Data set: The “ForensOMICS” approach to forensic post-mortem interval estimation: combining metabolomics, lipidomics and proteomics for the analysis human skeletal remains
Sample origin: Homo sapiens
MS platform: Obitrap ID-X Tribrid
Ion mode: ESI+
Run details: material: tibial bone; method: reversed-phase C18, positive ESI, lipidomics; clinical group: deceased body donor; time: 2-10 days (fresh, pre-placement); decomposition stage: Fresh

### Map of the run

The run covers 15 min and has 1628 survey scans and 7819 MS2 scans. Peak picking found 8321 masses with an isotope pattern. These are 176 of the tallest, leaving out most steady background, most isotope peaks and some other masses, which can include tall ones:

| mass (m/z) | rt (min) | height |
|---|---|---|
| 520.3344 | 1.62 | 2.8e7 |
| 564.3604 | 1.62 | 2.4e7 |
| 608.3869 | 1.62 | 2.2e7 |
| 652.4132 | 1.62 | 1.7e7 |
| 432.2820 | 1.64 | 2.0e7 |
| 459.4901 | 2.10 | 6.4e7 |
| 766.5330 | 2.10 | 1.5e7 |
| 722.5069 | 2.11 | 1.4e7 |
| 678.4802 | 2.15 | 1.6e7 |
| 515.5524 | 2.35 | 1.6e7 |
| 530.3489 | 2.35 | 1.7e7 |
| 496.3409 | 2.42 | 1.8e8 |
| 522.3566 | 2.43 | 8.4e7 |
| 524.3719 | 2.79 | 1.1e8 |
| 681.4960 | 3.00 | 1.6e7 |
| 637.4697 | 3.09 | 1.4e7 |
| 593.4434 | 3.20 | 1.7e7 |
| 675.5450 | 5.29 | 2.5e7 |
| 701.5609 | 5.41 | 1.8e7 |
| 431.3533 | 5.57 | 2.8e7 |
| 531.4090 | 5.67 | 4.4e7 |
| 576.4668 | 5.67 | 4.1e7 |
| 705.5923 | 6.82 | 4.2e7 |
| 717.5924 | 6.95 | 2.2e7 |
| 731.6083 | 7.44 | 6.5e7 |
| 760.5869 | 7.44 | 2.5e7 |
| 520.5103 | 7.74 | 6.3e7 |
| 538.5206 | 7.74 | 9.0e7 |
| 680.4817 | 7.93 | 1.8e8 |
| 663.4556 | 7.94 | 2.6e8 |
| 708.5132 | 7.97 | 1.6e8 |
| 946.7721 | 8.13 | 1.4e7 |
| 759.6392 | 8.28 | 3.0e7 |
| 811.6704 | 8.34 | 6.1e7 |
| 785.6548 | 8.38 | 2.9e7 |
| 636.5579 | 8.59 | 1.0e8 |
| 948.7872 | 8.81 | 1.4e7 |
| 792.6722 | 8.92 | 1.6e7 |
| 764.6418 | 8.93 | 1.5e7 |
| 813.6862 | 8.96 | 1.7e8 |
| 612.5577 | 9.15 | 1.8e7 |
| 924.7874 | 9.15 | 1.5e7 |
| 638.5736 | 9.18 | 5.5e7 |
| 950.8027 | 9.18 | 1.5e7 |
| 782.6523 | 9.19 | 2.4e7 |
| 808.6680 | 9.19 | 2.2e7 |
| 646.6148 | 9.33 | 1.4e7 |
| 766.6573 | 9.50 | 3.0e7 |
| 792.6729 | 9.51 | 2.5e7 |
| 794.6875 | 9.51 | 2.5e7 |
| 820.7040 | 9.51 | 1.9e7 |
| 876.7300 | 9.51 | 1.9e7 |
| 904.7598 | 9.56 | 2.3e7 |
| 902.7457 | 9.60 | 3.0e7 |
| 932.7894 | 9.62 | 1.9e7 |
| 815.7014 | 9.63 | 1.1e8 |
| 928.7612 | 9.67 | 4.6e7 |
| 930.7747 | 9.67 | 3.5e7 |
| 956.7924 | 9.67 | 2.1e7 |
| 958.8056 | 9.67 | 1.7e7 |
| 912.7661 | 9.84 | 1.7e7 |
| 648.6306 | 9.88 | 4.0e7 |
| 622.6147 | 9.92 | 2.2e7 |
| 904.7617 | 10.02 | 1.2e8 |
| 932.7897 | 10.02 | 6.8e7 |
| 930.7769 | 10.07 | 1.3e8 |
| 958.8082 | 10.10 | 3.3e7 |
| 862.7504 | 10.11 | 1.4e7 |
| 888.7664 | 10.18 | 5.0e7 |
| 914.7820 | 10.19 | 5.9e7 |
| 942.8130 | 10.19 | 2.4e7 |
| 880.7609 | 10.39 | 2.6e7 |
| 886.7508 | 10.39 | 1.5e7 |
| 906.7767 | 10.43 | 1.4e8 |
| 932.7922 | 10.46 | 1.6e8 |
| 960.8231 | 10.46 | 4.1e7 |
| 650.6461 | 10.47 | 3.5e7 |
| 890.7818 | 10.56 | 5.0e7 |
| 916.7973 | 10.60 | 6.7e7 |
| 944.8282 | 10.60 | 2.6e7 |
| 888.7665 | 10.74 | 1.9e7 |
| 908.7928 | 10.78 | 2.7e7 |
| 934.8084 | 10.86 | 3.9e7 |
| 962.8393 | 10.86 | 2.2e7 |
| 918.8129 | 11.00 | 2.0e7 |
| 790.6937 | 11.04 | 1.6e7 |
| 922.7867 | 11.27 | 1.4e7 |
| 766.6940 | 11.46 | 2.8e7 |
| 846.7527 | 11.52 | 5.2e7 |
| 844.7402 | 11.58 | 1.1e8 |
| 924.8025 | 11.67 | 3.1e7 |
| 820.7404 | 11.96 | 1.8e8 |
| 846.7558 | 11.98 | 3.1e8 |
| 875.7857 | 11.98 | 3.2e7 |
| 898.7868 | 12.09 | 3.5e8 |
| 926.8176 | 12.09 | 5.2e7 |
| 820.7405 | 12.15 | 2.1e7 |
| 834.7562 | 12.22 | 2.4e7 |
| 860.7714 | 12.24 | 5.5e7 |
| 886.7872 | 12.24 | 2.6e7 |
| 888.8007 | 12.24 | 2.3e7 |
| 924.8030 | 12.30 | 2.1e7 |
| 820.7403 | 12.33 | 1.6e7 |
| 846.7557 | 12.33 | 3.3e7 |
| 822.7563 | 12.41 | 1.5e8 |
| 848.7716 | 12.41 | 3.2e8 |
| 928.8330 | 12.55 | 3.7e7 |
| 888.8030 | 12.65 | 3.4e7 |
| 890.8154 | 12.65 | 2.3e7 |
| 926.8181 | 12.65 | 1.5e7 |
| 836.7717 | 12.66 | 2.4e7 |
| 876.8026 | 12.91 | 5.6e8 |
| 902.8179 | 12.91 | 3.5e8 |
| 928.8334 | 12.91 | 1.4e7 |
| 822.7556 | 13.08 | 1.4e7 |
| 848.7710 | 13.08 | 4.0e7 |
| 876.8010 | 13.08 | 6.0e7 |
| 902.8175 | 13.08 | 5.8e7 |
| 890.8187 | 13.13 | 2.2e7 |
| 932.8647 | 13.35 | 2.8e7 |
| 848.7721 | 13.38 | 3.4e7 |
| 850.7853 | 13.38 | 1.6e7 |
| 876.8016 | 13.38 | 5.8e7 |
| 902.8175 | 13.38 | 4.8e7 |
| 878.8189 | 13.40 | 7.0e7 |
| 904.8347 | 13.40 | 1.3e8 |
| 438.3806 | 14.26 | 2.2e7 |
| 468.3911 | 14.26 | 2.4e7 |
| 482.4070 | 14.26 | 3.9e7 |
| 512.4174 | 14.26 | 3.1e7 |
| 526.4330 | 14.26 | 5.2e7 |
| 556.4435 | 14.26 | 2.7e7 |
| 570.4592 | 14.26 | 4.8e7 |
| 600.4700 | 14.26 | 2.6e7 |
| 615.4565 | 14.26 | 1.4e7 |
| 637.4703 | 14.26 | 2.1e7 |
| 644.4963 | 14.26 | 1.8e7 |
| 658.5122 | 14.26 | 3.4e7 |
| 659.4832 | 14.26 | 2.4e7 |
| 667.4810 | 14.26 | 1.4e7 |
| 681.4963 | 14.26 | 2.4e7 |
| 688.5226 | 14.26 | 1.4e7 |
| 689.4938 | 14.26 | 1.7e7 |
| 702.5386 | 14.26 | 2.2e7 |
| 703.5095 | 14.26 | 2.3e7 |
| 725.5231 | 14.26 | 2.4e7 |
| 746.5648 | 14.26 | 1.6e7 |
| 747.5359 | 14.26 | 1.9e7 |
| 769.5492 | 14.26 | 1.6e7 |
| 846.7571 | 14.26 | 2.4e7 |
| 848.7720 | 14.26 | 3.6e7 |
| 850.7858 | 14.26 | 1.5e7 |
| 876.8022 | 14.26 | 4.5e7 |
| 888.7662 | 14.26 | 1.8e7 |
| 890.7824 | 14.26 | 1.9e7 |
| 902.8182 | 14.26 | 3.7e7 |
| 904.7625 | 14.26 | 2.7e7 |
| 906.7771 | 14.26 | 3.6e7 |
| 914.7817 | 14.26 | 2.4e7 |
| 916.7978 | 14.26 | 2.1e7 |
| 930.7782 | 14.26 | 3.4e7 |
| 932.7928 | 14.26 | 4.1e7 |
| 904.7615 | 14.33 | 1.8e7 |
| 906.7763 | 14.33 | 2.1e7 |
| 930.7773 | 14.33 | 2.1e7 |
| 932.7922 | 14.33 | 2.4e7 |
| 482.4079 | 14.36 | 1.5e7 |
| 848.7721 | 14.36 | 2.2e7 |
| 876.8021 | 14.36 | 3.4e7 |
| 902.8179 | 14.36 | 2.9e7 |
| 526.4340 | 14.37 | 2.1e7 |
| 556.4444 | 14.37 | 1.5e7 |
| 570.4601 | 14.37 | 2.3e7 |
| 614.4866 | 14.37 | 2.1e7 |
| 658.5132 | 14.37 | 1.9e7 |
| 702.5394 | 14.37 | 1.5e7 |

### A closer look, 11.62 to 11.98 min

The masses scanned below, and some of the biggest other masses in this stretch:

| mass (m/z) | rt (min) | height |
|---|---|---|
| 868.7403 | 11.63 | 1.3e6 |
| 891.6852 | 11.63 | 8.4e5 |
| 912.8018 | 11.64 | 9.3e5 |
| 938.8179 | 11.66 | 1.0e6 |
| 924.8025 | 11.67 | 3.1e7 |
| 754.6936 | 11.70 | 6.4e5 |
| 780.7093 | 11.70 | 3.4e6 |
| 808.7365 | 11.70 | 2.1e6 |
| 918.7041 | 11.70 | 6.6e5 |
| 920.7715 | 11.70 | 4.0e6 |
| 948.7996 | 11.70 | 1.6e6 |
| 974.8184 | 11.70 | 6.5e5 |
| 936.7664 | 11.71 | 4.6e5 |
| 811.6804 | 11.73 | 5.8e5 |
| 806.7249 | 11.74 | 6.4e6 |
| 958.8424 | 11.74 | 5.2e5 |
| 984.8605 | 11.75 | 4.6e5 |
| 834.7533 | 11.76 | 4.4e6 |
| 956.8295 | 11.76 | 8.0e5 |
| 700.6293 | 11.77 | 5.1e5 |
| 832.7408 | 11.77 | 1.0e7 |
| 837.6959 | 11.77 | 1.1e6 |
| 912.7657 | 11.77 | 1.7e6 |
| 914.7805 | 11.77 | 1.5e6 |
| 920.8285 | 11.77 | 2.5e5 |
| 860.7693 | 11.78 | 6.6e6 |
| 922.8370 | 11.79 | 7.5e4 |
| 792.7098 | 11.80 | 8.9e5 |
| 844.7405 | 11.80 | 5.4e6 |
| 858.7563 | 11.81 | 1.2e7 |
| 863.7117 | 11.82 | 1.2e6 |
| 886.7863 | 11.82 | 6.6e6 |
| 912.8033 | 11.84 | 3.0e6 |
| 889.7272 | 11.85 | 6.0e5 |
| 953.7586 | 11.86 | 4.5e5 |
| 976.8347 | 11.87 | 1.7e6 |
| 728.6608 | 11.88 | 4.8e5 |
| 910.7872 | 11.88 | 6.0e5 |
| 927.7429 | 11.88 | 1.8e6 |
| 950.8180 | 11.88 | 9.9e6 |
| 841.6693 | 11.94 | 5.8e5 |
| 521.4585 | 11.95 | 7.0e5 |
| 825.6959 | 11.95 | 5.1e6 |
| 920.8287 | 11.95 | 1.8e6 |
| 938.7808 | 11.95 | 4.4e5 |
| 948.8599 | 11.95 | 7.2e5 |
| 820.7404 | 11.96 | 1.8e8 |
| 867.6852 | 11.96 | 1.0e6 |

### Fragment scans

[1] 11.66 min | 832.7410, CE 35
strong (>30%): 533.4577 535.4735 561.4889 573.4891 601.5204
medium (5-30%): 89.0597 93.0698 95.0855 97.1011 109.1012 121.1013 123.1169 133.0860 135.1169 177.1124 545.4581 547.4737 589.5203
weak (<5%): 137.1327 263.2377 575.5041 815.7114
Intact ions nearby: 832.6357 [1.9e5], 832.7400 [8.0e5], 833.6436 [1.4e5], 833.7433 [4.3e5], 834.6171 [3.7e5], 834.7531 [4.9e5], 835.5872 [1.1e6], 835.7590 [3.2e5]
Fragment formulas: 573.4891 C37H65O4+, 561.4889 C36H65O4+, 535.4735 C34H63O4+. Level 3: TG 49:3 | C52H94O6 | [M+NH4]+.

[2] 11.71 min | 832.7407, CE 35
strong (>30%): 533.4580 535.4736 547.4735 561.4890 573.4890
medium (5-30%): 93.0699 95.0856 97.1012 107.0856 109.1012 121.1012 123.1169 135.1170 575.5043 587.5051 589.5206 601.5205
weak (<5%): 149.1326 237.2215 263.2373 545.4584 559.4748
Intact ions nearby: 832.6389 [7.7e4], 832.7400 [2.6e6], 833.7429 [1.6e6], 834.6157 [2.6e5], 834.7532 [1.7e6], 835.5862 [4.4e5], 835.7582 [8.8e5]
Fragments: 561.4890 C36H65O4+, 547.4735 C35H63O4+, 535.4736 C34H63O4+, 533.4580 C34H61O4+. Level 3: TG 49:3 | C52H94O6 | [M+NH4]+.

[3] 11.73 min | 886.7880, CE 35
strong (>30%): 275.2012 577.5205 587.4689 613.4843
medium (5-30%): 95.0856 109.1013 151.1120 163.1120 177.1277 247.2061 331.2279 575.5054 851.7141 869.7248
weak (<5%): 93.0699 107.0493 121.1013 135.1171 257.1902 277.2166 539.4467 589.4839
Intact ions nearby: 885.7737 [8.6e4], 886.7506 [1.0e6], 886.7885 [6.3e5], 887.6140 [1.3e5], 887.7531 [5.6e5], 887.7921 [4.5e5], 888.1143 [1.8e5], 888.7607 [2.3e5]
Ion formula probably C56H104NO6+. The spectrum may be mixed.

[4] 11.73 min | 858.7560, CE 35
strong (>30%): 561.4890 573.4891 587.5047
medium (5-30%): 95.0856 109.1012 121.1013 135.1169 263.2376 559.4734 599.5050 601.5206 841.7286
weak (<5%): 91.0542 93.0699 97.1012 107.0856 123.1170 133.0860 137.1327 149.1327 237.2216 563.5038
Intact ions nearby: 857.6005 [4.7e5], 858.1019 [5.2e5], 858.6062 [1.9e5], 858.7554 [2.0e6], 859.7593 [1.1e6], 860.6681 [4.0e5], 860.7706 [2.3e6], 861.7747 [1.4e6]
Assigned ions: 573.4891 C37H65O4+, 561.4890 C36H65O4+. [M+NH4]+ of TG 51:4, C54H96O6 (rule-based lipid annotation).

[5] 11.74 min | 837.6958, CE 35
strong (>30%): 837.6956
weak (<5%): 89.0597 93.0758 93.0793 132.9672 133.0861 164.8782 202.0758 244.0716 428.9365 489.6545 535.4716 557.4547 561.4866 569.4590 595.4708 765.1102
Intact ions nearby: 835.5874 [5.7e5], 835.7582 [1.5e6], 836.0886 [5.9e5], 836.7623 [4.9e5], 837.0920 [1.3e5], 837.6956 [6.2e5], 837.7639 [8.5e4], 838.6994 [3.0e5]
Appears at about the same time as scan 1, and together they fit one molecule, C52H94O6, as [M+NH4]+ there and [M+Na]+ here. So this ion is probably C52H94NaO6+.

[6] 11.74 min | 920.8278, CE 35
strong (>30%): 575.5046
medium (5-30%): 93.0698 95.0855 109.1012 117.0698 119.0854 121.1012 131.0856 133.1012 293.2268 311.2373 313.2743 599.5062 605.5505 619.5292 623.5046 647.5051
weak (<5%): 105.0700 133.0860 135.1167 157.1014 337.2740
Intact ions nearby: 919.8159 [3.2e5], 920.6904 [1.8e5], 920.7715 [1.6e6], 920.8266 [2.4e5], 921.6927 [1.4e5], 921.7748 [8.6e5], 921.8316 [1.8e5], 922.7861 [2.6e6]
Fragments: 619.5292 C39H71O5+, 575.5046 C37H67O4+, 313.2743 C19H37O3+, 131.0856 C10H11+, 121.1012 C9H13+, 95.0855 C7H11+. Likely formula C57H106O7 ([M+NH4]+, ion C57H110NO7+). Estimated probability 0.86. Class: Glycerolipids. The spectrum may be mixed.

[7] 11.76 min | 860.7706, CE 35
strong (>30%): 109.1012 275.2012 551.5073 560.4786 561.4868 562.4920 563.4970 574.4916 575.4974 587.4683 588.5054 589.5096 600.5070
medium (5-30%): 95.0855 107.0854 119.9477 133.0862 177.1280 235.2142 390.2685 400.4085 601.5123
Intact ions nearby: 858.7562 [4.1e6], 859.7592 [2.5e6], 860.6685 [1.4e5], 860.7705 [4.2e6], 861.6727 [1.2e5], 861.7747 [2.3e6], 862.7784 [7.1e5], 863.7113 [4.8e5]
The ion is C54H102NO6+. This scan alone may not settle the call.

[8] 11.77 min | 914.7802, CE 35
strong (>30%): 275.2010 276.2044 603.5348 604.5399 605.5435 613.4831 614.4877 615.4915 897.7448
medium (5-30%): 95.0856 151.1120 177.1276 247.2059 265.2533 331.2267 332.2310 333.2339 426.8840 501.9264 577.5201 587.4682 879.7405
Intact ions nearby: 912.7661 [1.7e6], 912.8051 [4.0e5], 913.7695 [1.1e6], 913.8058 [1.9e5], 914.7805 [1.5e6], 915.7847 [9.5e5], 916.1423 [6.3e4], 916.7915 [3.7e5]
Neutral losses: H2O + NH3 to 879.7405. The ion is C57H104NO7+. This scan alone may not settle the call.

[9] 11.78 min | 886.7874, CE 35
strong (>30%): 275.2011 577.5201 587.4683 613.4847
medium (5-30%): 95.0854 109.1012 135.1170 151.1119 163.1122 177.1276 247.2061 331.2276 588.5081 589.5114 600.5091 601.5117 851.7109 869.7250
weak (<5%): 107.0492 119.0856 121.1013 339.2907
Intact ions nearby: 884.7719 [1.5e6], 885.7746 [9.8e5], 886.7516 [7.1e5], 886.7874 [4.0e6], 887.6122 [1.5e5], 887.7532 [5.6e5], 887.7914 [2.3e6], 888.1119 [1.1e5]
Ion formula probably C56H104NO6+.

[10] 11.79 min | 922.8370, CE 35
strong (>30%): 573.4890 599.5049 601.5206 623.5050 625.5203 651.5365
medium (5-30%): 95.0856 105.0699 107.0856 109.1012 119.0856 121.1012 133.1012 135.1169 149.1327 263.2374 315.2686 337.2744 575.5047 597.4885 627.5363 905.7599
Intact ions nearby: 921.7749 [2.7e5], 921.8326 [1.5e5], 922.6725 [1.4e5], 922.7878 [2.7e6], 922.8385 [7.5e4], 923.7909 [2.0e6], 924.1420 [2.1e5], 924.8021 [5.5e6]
Ion formula probably C57H110NO7+. What was isolated is the M+2 isotope of that ion. The spectrum may be mixed.

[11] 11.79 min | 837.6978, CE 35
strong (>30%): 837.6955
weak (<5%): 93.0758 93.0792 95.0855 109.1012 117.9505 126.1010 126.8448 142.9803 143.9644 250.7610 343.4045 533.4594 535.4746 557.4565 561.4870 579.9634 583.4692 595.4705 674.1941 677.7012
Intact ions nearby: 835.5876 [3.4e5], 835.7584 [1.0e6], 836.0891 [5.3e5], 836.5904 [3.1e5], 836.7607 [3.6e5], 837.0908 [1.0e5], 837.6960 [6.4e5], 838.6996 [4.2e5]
Comes out with scan 1, and the two masses fit one molecule, C52H94O6, as [M+NH4]+ there and [M+Na]+ here. The ion is then C52H94NaO6+.

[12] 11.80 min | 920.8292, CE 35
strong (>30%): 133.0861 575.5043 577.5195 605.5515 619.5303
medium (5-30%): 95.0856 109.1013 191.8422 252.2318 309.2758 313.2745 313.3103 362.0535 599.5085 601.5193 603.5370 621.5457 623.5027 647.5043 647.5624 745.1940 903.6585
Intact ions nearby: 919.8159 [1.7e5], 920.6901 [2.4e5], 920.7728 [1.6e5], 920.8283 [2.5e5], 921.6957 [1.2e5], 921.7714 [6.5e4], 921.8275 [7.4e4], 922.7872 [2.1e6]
Assigned product ions: 605.5515 C39H73O4+, 575.5043 C37H67O4+. Ion formula probably C57H110NO7+. The spectrum may be mixed.

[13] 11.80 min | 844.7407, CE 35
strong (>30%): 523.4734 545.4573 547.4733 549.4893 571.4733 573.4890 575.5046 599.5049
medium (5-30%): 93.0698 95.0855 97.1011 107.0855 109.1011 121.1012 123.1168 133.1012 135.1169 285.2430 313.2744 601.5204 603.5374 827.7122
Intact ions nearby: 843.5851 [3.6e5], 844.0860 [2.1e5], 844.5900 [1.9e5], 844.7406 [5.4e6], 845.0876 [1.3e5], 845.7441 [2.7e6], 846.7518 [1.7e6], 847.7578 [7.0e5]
Fragment formulas: 573.4890 C37H65O4+, 547.4733 C35H63O4+, 523.4734 C33H63O4+. Level 3: TG 50:4 | C53H94O6 | [M+NH4]+.

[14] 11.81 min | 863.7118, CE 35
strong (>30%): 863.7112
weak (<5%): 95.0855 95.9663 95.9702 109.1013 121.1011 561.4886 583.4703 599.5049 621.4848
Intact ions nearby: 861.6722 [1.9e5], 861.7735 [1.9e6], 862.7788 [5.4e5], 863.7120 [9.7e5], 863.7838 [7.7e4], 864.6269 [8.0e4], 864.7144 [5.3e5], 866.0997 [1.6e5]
Comes out with scan 4, and the two masses fit one molecule, C54H96O6, as [M+NH4]+ there and [M+Na]+ here. So this ion is probably C54H96NaO6+.

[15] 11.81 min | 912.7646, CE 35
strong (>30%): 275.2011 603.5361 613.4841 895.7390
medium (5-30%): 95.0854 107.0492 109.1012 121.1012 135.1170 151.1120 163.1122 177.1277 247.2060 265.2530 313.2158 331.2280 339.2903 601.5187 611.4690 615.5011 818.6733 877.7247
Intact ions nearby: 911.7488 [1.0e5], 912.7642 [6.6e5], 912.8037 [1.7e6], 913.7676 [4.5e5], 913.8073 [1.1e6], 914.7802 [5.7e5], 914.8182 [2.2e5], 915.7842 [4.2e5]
Neutral losses: NH3 to 895.7390. Ion formula probably C57H102NO7+. The spectrum may be mixed.

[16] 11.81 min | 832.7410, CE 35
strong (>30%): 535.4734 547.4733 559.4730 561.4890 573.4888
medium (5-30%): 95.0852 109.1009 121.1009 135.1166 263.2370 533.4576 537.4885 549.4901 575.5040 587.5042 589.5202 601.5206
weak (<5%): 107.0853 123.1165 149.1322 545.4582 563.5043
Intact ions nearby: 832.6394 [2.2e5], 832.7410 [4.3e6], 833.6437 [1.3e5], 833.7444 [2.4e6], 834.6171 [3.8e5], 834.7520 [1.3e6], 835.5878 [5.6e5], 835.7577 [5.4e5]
Peaks explained: 573.4888 C37H65O4+, 561.4890 C36H65O4+, 559.4730 C36H63O4+, 535.4734 C34H63O4+. [M+NH4]+ of TG 49:3, C52H94O6 (rule-based lipid annotation).

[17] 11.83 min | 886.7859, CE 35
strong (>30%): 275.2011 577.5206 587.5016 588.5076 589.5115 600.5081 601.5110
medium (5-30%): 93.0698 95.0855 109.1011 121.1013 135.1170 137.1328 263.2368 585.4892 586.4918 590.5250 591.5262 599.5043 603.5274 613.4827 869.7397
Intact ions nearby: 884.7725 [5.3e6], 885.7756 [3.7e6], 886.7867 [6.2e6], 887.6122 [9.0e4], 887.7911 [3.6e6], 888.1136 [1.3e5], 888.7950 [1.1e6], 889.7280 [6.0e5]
Fragments: 587.5016 C38H67O4+, 577.5206 C37H69O4+, 275.2011 C18H27O2+, 95.0855 C7H11+. The ion is C56H104NO6+.

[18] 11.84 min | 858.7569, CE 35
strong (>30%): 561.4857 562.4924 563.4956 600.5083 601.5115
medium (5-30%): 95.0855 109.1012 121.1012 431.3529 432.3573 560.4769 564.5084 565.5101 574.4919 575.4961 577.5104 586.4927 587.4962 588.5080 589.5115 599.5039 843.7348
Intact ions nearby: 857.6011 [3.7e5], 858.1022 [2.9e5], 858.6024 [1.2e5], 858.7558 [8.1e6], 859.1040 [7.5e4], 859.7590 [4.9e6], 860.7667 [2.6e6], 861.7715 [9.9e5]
Lipid: TG 51:4 (C54H96O6, [M+NH4]+).

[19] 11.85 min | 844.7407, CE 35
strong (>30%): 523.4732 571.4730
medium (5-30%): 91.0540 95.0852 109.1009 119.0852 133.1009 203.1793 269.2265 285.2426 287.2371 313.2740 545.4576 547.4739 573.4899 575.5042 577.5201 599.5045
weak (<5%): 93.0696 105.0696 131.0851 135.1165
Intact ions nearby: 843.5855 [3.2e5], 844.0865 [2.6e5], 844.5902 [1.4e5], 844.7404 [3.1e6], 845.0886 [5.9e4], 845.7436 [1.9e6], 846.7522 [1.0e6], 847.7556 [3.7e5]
Fragments: 599.5045 C39H67O4+, 577.5201 C37H69O4+, 571.4730 C37H63O4+, 547.4739 C35H63O4+, 523.4732 C33H63O4+, 203.1793 C15H23+. triacylglycerol; TG 50:4; C53H94O6; [M+NH4]+.

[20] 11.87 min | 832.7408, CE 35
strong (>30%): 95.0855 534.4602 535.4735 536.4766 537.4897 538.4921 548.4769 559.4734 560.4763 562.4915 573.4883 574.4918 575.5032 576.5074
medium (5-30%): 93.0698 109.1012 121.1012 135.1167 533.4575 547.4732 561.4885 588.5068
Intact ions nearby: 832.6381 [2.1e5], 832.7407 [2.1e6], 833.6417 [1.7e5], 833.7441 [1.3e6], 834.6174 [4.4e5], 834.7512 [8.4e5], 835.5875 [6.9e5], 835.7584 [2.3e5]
Fragments: 573.4883 C37H65O4+, 559.4734 C36H63O4+, 535.4735 C34H63O4+, 95.0855 C7H11+. Lipid: TG 49:3 (C52H94O6, [M+NH4]+).

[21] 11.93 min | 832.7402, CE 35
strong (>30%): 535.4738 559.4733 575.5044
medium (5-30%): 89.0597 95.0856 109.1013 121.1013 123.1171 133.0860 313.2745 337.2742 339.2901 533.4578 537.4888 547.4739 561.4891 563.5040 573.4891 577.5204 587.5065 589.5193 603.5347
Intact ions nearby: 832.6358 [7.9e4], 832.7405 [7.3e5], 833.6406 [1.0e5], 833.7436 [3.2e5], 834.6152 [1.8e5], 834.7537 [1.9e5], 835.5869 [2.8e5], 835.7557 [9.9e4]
Assigned product ions: 575.5044 C37H67O4+, 561.4891 C36H65O4+, 559.4733 C36H63O4+, 547.4739 C35H63O4+, 535.4738 C34H63O4+, 533.4578 C34H61O4+. [M+NH4]+ of TG 49:3, C52H94O6 (rule-based lipid annotation).

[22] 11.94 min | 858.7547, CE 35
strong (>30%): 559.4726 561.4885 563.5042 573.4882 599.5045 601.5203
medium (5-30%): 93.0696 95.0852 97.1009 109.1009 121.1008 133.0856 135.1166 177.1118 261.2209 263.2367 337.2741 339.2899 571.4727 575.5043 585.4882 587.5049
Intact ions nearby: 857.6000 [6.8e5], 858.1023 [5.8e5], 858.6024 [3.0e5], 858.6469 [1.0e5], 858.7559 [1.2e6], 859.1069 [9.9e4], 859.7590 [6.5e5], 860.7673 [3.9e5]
Assigned ions: 601.5203 C39H69O4+, 599.5045 C39H67O4+, 573.4882 C37H65O4+, 563.5042 C36H67O4+, 561.4885 C36H65O4+, 559.4726 C36H63O4+. triacylglycerol; TG 51:4; C54H96O6; [M+NH4]+.

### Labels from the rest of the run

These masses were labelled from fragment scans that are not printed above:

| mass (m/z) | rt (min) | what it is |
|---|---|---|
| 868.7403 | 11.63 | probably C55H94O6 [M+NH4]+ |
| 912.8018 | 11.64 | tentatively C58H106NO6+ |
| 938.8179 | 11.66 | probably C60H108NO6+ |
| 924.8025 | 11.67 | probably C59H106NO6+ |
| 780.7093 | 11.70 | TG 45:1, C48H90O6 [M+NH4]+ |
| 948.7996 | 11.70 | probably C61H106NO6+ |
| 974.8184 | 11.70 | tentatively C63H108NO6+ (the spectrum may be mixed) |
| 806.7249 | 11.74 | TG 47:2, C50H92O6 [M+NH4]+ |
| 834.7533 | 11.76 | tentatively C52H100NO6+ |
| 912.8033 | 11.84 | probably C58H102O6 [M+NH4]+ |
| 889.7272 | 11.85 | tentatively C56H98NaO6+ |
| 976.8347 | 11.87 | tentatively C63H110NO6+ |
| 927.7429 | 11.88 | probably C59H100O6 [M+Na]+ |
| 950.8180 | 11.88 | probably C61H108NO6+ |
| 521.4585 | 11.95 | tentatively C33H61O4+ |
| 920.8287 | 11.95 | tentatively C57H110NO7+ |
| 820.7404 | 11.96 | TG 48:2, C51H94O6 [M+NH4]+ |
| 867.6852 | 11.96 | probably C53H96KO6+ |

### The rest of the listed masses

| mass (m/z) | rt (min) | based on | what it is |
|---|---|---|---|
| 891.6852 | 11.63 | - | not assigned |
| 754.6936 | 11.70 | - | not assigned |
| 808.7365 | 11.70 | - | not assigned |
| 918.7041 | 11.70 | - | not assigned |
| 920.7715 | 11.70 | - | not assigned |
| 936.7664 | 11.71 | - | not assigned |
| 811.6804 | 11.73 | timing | probably [M+Na]+ of the molecule that gives 806.7249 (TG 47:2) |
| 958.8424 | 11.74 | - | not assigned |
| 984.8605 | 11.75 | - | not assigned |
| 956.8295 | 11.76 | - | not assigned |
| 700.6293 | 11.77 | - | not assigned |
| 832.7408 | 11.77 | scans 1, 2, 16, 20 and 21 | TG 49:3, C52H94O6 [M+NH4]+ |
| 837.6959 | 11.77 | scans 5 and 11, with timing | probably [M+Na]+ of the molecule that gives 832.7408 (TG 49:3) |
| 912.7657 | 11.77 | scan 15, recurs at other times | tentatively C57H102NO7+ (the spectrum may be mixed) (perhaps background, or a peak's tail) |
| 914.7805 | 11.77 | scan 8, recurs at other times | probably C57H104NO7+ (perhaps background, or a peak's tail) |
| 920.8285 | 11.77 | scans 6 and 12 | probably C57H106O7 [M+NH4]+ (the spectrum may be mixed) |
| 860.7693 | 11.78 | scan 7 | probably C54H102NO6+ |
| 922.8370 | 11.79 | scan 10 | perhaps an isotope peak of C57H110NO7+ |
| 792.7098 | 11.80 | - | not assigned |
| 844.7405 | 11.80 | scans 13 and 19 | TG 50:4, C53H94O6 [M+NH4]+ |
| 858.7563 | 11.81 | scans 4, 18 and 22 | TG 51:4, C54H96O6 [M+NH4]+ |
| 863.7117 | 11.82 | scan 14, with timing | probably [M+Na]+ of the molecule that gives 858.7563 (TG 51:4) |
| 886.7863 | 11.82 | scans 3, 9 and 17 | tentatively C56H104NO6+ (the spectrum may be mixed) |
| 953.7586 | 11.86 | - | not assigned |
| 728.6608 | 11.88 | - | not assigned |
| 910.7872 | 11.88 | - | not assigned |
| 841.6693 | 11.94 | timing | probably [M+K]+ of the molecule that gives 820.7404 (TG 48:2) |
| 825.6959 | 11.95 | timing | probably [M+Na]+ of the molecule that gives 820.7404 (TG 48:2) |
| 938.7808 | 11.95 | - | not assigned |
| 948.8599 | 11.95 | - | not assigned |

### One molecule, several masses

- At 11.74 min, 2 masses probably come from one molecule, TG 47:2 (C50H92O6): 806.7249 [M+NH4]+ and 811.6804 [M+Na]+.
- At 11.77 min, 2 masses probably come from one molecule, TG 49:3 (C52H94O6): 832.7408 [M+NH4]+ and 837.6959 [M+Na]+.
- At 11.81 min, 2 masses probably come from one molecule, TG 51:4 (C54H96O6): 858.7563 [M+NH4]+ and 863.7117 [M+Na]+.
- At 11.96 min, 3 masses probably come from one molecule, TG 48:2 (C51H94O6): 820.7404 [M+NH4]+, 825.6959 [M+Na]+ and 841.6693 [M+K]+.